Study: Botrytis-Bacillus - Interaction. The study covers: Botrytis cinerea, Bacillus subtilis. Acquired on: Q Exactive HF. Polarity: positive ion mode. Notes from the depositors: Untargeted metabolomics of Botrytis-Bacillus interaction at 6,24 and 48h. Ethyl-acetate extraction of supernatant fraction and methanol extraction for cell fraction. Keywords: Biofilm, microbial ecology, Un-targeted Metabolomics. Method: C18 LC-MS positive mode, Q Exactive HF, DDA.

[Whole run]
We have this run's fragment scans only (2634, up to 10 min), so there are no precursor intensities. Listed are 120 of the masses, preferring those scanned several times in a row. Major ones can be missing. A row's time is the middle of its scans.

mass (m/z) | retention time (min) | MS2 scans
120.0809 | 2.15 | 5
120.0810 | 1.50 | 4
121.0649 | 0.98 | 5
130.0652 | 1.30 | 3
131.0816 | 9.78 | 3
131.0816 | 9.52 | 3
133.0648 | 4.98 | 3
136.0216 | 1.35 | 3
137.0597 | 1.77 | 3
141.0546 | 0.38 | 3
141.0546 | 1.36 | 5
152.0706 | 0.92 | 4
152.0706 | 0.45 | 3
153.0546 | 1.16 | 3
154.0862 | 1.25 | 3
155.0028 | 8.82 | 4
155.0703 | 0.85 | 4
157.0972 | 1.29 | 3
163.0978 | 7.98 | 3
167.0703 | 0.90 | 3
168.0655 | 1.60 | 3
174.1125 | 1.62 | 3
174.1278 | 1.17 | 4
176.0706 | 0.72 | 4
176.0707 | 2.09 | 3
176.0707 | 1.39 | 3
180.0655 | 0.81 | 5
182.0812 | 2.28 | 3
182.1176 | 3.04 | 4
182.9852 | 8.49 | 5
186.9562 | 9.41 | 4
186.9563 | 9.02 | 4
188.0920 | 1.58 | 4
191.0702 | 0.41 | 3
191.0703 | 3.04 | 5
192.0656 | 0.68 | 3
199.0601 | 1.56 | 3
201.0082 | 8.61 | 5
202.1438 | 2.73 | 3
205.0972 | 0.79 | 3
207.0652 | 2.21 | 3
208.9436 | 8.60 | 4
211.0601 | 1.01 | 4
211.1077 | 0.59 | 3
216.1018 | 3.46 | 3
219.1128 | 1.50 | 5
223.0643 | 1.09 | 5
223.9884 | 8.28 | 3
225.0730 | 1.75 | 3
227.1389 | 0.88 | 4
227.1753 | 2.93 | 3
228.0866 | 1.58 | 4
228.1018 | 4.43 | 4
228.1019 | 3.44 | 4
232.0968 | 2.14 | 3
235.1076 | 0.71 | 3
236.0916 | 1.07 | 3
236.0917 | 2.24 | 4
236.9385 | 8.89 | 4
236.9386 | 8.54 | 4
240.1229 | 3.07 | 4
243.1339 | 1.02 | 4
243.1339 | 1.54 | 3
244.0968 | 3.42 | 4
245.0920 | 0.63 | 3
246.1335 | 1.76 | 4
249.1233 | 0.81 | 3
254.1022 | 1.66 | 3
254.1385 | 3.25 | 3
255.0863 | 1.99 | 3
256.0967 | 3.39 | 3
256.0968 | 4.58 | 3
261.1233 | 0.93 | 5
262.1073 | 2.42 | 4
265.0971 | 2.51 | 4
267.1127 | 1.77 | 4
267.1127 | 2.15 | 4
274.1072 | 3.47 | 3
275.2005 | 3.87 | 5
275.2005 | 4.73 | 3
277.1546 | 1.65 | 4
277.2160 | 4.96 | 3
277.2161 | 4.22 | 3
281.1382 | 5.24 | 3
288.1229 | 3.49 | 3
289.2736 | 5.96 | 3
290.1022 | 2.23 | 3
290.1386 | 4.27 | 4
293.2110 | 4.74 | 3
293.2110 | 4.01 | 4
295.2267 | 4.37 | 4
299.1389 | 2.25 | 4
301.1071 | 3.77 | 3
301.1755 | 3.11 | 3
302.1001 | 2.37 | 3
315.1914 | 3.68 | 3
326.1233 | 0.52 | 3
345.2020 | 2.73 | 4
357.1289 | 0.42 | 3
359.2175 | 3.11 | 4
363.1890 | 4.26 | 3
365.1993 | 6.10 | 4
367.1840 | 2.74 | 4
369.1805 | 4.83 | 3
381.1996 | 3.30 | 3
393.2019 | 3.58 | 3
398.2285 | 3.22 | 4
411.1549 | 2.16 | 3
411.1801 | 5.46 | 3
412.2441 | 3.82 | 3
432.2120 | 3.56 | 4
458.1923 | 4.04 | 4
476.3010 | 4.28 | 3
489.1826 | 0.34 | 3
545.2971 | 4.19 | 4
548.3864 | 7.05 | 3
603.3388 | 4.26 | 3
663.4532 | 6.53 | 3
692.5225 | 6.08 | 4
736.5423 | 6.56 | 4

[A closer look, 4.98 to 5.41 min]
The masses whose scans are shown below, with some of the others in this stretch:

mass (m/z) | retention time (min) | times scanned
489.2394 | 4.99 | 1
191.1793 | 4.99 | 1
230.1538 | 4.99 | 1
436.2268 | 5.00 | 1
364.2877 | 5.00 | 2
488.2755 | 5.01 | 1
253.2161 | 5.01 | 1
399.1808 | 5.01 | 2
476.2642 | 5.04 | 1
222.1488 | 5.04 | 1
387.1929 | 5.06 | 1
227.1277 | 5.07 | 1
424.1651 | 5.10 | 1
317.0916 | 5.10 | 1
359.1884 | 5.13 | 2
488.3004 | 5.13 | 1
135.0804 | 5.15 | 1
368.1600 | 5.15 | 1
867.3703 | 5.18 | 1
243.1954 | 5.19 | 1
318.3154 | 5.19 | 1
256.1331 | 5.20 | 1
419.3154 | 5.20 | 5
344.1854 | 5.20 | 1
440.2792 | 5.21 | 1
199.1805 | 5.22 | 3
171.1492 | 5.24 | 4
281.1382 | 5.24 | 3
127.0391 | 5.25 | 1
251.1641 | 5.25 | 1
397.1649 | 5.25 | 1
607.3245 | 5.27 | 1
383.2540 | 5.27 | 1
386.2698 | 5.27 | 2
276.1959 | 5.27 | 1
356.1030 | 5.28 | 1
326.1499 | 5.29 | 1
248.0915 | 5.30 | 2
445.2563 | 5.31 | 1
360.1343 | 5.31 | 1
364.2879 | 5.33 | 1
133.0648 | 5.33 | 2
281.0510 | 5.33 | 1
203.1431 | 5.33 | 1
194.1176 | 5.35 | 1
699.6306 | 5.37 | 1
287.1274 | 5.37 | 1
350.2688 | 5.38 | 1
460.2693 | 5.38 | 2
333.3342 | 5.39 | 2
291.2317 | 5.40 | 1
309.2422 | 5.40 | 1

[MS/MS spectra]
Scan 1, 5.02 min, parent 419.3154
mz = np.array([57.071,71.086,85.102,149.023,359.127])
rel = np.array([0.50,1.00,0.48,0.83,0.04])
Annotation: Ion C26H43O4+, likely [M+H]+ of C26H42O4; structure open. (p = 0.98). Class: Benzene and substituted derivatives.
Annotated peaks: 149.023 C8H5O3+ | 85.102 C6H13+ | 71.086 C5H11+ | 57.071 C4H9+

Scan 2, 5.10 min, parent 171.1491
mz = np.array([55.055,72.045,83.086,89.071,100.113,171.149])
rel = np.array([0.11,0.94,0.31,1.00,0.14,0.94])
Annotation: Ion C9H19N2O+, likely [M+H]+ of C9H18N2O; structure open. (p = 0.90).
Possible structures for C9H18N2O [M+H]+ (probability): 0.28 3-Cyclohexyl-1,1-dimethylurea, CN(C)C(=O)NC1CCCCC1 | 0.72 other
Annotated peaks: 171.149 precursor | 100.113 C6H14N+ (loss of C3H5NO) | 89.071 C3H9N2O+ (loss of C6H10) | 83.086 C6H11+ (loss of C3H8N2O) | 72.045 C3H6NO+ (loss of C6H13N) | 55.055 C4H7+

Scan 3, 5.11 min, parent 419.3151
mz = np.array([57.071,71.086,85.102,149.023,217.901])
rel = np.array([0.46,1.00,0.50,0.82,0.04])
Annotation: Ion C26H43O4+, likely [M+H]+ of C26H42O4; structure open. (p = 0.98). Class: Benzene and substituted derivatives.
Annotated peaks: 149.023 C8H5O3+ | 85.102 C6H13+ | 71.086 C5H11+ | 57.071 C4H9+

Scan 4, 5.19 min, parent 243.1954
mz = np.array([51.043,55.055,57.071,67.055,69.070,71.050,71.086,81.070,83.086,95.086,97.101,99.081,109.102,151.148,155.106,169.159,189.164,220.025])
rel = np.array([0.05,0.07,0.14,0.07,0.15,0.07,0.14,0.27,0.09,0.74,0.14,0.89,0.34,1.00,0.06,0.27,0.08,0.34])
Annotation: The ion is C14H27O3+. (p = 0.99).
Annotated peaks: 189.164 C14H21+ (loss of 3 H2O) | 169.159 C11H21O+ (loss of C3H6O2) | 155.106 C9H15O2+ (loss of C5H12O) | 151.148 C11H19+ (loss of C3H8O3) | 109.102 C8H13+ | 99.081 C6H11O+ | 97.101 C7H13+ | 95.086 C7H11+ | 83.086 C6H11+ | 81.070 C6H9+ | 71.086 C5H11+ | 71.050 C4H7O+ | 69.070 C5H9+ | 67.055 C5H7+ | 57.071 C4H9+ | 55.055 C4H7+

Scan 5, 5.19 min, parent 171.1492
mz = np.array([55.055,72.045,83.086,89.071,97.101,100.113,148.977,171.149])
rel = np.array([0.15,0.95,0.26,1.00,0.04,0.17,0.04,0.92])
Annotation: Ion C9H19N2O+, likely [M+H]+ of C9H18N2O; structure open. (p = 0.89).
Possible structures for C9H18N2O [M+H]+ (probability): 0.28 3-Cyclohexyl-1,1-dimethylurea, CN(C)C(=O)NC1CCCCC1 | 0.72 other
Annotated peaks: 171.149 precursor | 100.113 C6H14N+ (loss of C3H5NO) | 89.071 C3H9N2O+ (loss of C6H10) | 83.086 C6H11+ (loss of C3H8N2O) | 72.045 C3H6NO+ (loss of C6H13N) | 55.055 C4H7+

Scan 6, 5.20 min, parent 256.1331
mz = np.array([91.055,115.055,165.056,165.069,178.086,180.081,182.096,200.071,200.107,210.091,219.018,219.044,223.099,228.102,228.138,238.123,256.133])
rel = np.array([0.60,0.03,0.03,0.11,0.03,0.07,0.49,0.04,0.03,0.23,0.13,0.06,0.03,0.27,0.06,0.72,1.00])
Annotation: Ion C16H18NO2+, likely [M+H]+ of C16H17NO2; structure open. (p = 0.71).
Annotated peaks: 256.133 precursor | 238.123 C16H16NO+ (loss of H2O) | 228.138 C15H18NO+ (loss of CO) | 228.102 C14H14NO2+ (loss of C2H4) | 210.091 C14H12NO+ (loss of C2H6O) | 200.107 C13H14NO+ (loss of C3H4O) | 200.071 C12H10NO2+ (loss of C4H8) | 182.096 C13H12N+ (loss of C3H6O2) | 180.081 C13H10N+ (loss of C3H8O2) | 115.055 C9H7+ | 91.055 C7H7+

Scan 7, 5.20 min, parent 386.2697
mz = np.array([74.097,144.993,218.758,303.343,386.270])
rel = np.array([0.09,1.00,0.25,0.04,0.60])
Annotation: Tentatively Zwittergent 3-14, CCCCCCCCCCCCCC[N+](C)(C)CCCS(=O)(=O)[O-] or a related isomer (C19H41NO3S, [M+Na]+). (p = 0.60).
Annotated peaks: 386.270 precursor | 144.993 C3H6NaO3S+ | 74.097 C4H12N+

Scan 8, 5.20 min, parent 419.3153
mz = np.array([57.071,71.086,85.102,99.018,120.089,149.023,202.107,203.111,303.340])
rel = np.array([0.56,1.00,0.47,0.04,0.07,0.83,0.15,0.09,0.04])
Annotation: Ion C26H43O4+, likely [M+H]+ of C26H42O4; structure open. (p = 0.97). Class: Benzene and substituted derivatives.
Annotated peaks: 149.023 C8H5O3+ | 85.102 C6H13+ | 71.086 C5H11+ | 57.071 C4H9+

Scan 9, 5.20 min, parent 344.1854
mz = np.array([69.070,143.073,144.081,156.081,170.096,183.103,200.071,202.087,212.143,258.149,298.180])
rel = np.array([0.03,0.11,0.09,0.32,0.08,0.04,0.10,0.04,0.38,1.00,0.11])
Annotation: The ion is C20H26NO4+. (p = 1.00).
Annotated peaks: 298.180 C19H24NO2+ (loss of CH2O2) | 258.149 C16H20NO2+ (loss of C4H6O2) | 212.143 C15H18N+ | 202.087 C12H12NO2+ | 200.071 C12H10NO2+ | 170.096 C12H12N+ | 156.081 C11H10N+ | 144.081 C10H10N+ | 143.073 C10H9N+•

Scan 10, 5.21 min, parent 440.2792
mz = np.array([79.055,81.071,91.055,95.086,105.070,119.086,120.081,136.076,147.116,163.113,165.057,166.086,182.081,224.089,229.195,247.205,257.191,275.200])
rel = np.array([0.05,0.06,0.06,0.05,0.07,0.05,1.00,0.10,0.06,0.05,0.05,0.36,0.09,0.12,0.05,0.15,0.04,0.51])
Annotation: The ion is C27H38NO4+. (p = 0.98). Class: Carboxylic acids and derivatives.
Annotated peaks: 257.191 C18H25O+ | 229.195 C17H25+ | 182.081 C9H12NO3+ | 166.086 C9H12NO2+ | 163.113 C11H15O+ | 136.076 C8H10NO+ | 120.081 C8H10N+ | 119.086 C9H11+ | 105.070 C8H9+ | 95.086 C7H11+ | 91.055 C7H7+ | 81.071 C6H9+ | 79.055 C6H7+

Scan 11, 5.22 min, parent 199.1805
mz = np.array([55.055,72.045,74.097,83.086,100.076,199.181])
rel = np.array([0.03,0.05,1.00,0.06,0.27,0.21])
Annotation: Ion C11H23N2O+, likely [M+H]+ of C11H22N2O; structure open. (p = 0.96). Class: Organic carbonic acids and derivatives.
Possible structures for C11H22N2O [M+H]+ (probability): 0.20 3-cyclohexyl-1,1-diethylurea, CCN(CC)C(=O)NC1CCCCC1 | 0.80 other
Annotated peaks: 199.181 precursor | 100.076 C5H10NO+ (loss of C6H13N) | 83.086 C6H11+ | 74.097 C4H12N+ | 72.045 C3H6NO+

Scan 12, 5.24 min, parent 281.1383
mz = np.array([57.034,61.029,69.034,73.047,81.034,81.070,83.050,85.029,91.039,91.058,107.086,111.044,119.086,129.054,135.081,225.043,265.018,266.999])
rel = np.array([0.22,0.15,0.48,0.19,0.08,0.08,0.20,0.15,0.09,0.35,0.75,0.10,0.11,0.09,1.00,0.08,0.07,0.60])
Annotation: The ion is C15H21O5+. (p = 0.99).
Possible structures (probability): 0.08 Cc1ccc(C2OC(CO)C(O)C(C(O)CO)O2)cc1C as [M+H-H2O]+ | 0.04 Cc1ccc(C2OCC3OCC(O)C(O)C3O2)cc1C as [M+H]+ (in silico) | 0.88 other
Annotated peaks: 135.081 C9H11O+ | 129.054 C6H9O3+ | 119.086 C9H11+ | 111.044 C6H7O2+ | 107.086 C8H11+ | 91.039 C3H7O3+ | 85.029 C4H5O2+ | 83.050 C5H7O+ | 81.070 C6H9+ | 81.034 C5H5O+ | 69.034 C4H5O+ | 61.029 C2H5O2+ | 57.034 C3H5O+

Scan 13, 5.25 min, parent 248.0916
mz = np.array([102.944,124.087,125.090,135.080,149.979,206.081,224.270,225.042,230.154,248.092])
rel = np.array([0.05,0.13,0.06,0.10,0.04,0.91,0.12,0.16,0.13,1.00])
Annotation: Tentative composition C13H14NO4+. (p = 0.50).
Annotated peaks: 248.092 precursor | 206.081 C11H12NO3+ (loss of C2H2O) | 135.080 C9H11O+

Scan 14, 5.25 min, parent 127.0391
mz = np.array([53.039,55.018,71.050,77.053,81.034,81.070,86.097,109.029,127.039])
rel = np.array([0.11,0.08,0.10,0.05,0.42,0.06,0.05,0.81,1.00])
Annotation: The ion is C6H7O3+. (p = 1.00).
Annotated peaks: 127.039 precursor | 109.029 C6H5O2+ (loss of H2O) | 81.034 C5H5O+ (loss of CH2O2) | 71.050 C4H7O+ (loss of C2O2) | 55.018 C3H3O+ (loss of C3H4O2) | 53.039 C4H5+ (loss of C2H2O3)

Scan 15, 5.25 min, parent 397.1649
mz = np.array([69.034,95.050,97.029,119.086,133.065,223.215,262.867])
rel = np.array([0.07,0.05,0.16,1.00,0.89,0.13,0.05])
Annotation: Tentative composition C23H25O6+. (p = 0.53).
Annotated peaks: 133.065 C9H9O+ | 119.086 C9H11+ | 97.029 C5H5O2+ | 95.050 C6H7O+ | 69.034 C4H5O+

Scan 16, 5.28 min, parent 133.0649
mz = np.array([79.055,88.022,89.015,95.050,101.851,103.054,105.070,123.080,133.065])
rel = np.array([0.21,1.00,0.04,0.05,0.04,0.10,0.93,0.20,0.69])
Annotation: The ion is C9H9O+.

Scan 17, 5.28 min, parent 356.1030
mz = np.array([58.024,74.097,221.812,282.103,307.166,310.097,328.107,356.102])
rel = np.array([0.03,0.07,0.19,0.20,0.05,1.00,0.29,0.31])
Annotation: The ion is C21H14N3O3+.

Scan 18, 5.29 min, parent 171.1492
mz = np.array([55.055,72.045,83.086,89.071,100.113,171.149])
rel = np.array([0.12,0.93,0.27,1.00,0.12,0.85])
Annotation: Ion C9H19N2O+, likely [M+H]+ of C9H18N2O; structure open. (p = 0.90).
Possible structures for C9H18N2O [M+H]+ (probability): 0.28 3-Cyclohexyl-1,1-dimethylurea, CN(C)C(=O)NC1CCCCC1 | 0.72 other
Annotated peaks: 171.149 precursor | 100.113 C6H14N+ (loss of C3H5NO) | 89.071 C3H9N2O+ (loss of C6H10) | 83.086 C6H11+ (loss of C3H8N2O) | 72.045 C3H6NO+ (loss of C6H13N) | 55.055 C4H7+

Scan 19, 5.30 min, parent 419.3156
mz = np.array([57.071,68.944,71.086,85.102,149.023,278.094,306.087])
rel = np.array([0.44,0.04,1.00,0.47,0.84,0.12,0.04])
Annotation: Ion C26H43O4+, likely [M+H]+ of C26H42O4; structure open. (p = 0.97). Class: Benzene and substituted derivatives.
Annotated peaks: 149.023 C8H5O3+ | 85.102 C6H13+ | 71.086 C5H11+ | 57.071 C4H9+

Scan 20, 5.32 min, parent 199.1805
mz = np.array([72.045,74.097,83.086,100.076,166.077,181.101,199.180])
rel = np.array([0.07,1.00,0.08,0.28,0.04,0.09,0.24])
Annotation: Ion C11H23N2O+, likely [M+H]+ of C11H22N2O; structure open. (p = 0.95). Class: Organic carbonic acids and derivatives.
Possible structures for C11H22N2O [M+H]+ (probability): 0.20 3-cyclohexyl-1,1-diethylurea, CCN(CC)C(=O)NC1CCCCC1 | 0.80 other
Annotated peaks: 199.180 precursor | 100.076 C5H10NO+ (loss of C6H13N) | 83.086 C6H11+ | 74.097 C4H12N+ | 72.045 C3H6NO+

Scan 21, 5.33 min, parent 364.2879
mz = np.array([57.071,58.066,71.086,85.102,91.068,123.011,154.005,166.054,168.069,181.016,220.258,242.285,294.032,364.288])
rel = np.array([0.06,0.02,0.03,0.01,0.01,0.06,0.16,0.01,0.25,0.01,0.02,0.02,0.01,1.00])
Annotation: Appears at about the same time as scan 7, and the two masses fit one molecule, C19H41NO3S, as [M+Na]+ there and [M+H]+ here. The ion is then C19H42NO3S+.
Annotated peaks: 364.288 precursor | 242.285 C16H36N+ | 168.069 C5H14NO3S+ | 166.054 C5H12NO3S+ | 123.011 C3H7O3S+ | 85.102 C6H13+ | 71.086 C5H11+ | 58.066 C3H8N+ | 57.071 C4H9+

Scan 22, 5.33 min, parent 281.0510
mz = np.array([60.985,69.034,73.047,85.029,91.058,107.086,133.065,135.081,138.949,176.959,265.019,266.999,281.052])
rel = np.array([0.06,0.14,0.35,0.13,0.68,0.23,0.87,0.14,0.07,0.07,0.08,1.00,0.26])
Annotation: Reads as siloxane background ion. (p = 0.95)

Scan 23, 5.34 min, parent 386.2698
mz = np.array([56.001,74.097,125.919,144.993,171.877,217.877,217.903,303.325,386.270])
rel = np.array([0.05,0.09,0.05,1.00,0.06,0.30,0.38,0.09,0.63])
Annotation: The ion is C19H41NNaO3S+. Another ion of the same compound would help confirm this. (p = 0.96).
Annotated peaks: 386.270 precursor | 144.993 C3H6NaO3S+ | 74.097 C4H12N+

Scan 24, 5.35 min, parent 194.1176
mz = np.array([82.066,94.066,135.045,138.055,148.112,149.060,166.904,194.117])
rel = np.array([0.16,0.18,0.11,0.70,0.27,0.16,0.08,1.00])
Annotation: Ion C11H16NO2+, likely [M+H]+ of C11H15NO2; structure open. (p = 0.93).
Annotated peaks: 194.117 precursor | 149.060 C9H9O2+ (loss of C2H7N) | 148.112 C10H14N+ (loss of CH2O2) | 138.055 C7H8NO2+ (loss of C4H8) | 135.045 C8H7O2+ (loss of C3H9N) | 94.066 C6H8N+ | 82.066 C5H8N+

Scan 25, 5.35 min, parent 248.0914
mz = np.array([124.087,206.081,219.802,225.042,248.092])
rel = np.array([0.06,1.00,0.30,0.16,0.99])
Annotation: The ion is C13H14NO4+. Possibly formed in the source. (p = 0.96).
Annotated peaks: 248.092 precursor | 206.081 C11H12NO3+ (loss of C2H2O)

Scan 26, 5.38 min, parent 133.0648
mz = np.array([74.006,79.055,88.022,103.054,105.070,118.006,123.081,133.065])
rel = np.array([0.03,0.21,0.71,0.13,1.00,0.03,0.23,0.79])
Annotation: The ion is C9H9O+. (p = 1.00).
Annotated peaks: 133.065 precursor | 105.070 C8H9+ (loss of CO) | 103.054 C8H7+ (loss of CH2O) | 79.055 C6H7+ (loss of C3H2O)

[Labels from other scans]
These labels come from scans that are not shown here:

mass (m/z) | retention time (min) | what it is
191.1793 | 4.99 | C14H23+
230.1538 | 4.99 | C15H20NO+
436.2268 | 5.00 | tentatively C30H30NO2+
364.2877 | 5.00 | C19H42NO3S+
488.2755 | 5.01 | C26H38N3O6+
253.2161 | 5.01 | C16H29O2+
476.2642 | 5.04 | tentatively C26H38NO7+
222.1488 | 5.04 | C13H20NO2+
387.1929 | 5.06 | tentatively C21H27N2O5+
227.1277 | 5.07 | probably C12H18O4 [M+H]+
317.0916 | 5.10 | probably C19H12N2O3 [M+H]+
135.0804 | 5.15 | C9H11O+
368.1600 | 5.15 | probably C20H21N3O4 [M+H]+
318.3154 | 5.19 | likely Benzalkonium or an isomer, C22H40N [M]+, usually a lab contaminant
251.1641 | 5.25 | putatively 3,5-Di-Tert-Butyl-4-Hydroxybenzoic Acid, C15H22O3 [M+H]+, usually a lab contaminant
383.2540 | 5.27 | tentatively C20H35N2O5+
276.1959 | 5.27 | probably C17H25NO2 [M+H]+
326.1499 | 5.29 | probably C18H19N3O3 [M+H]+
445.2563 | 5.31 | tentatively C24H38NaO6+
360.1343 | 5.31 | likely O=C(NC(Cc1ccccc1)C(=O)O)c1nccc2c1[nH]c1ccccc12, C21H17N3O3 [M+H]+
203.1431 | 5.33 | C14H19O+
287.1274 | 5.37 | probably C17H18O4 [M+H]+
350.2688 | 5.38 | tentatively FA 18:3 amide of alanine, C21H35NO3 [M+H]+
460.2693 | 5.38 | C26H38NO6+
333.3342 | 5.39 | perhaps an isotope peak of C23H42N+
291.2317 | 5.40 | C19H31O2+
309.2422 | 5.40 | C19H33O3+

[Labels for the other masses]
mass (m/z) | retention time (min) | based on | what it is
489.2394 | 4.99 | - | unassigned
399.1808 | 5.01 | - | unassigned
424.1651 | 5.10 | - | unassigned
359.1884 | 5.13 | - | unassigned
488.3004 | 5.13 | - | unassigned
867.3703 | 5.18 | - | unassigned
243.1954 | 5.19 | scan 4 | C14H27O3+
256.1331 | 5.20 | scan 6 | probably C16H17NO2 [M+H]+
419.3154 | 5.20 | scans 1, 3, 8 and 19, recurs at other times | probably C26H42O4 [M+H]+ (perhaps background, or a peak's tail)
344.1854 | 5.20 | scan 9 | C20H26NO4+
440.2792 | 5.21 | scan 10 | C27H38NO4+
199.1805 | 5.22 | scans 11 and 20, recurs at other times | probably C11H22N2O [M+H]+ (perhaps background, or a peak's tail)
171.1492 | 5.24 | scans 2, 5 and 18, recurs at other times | probably C9H18N2O [M+H]+ (perhaps background, or a peak's tail)
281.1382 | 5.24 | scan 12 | C15H21O5+
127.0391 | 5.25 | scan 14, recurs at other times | C6H7O3+ (perhaps background, or a peak's tail)
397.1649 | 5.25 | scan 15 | tentatively C23H25O6+
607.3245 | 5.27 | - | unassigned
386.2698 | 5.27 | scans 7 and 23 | tentatively Zwittergent 3-14 or an isomer, C19H41NO3S [M+Na]+
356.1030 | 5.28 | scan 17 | probably C21H14N3O3+
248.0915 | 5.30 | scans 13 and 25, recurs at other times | tentatively C13H14NO4+ (perhaps background, or a peak's tail)
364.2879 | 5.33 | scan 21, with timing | probably [M+H]+ of the molecule that gives 386.2698 (tentatively Zwittergent 3-14 or an isomer)
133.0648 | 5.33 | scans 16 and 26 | probably C9H9O+
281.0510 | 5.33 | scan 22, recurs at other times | probably a siloxane background ion (perhaps background, or a peak's tail)
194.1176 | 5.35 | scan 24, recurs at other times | probably C11H15NO2 [M+H]+ (perhaps background, or a peak's tail)
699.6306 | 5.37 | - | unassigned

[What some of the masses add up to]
- At 5.27 min, 2 masses probably come from one molecule, tentatively Zwittergent 3-14 or an isomer (C19H41NO3S): 386.2698 [M+Na]+ and 364.2879 [M+H]+.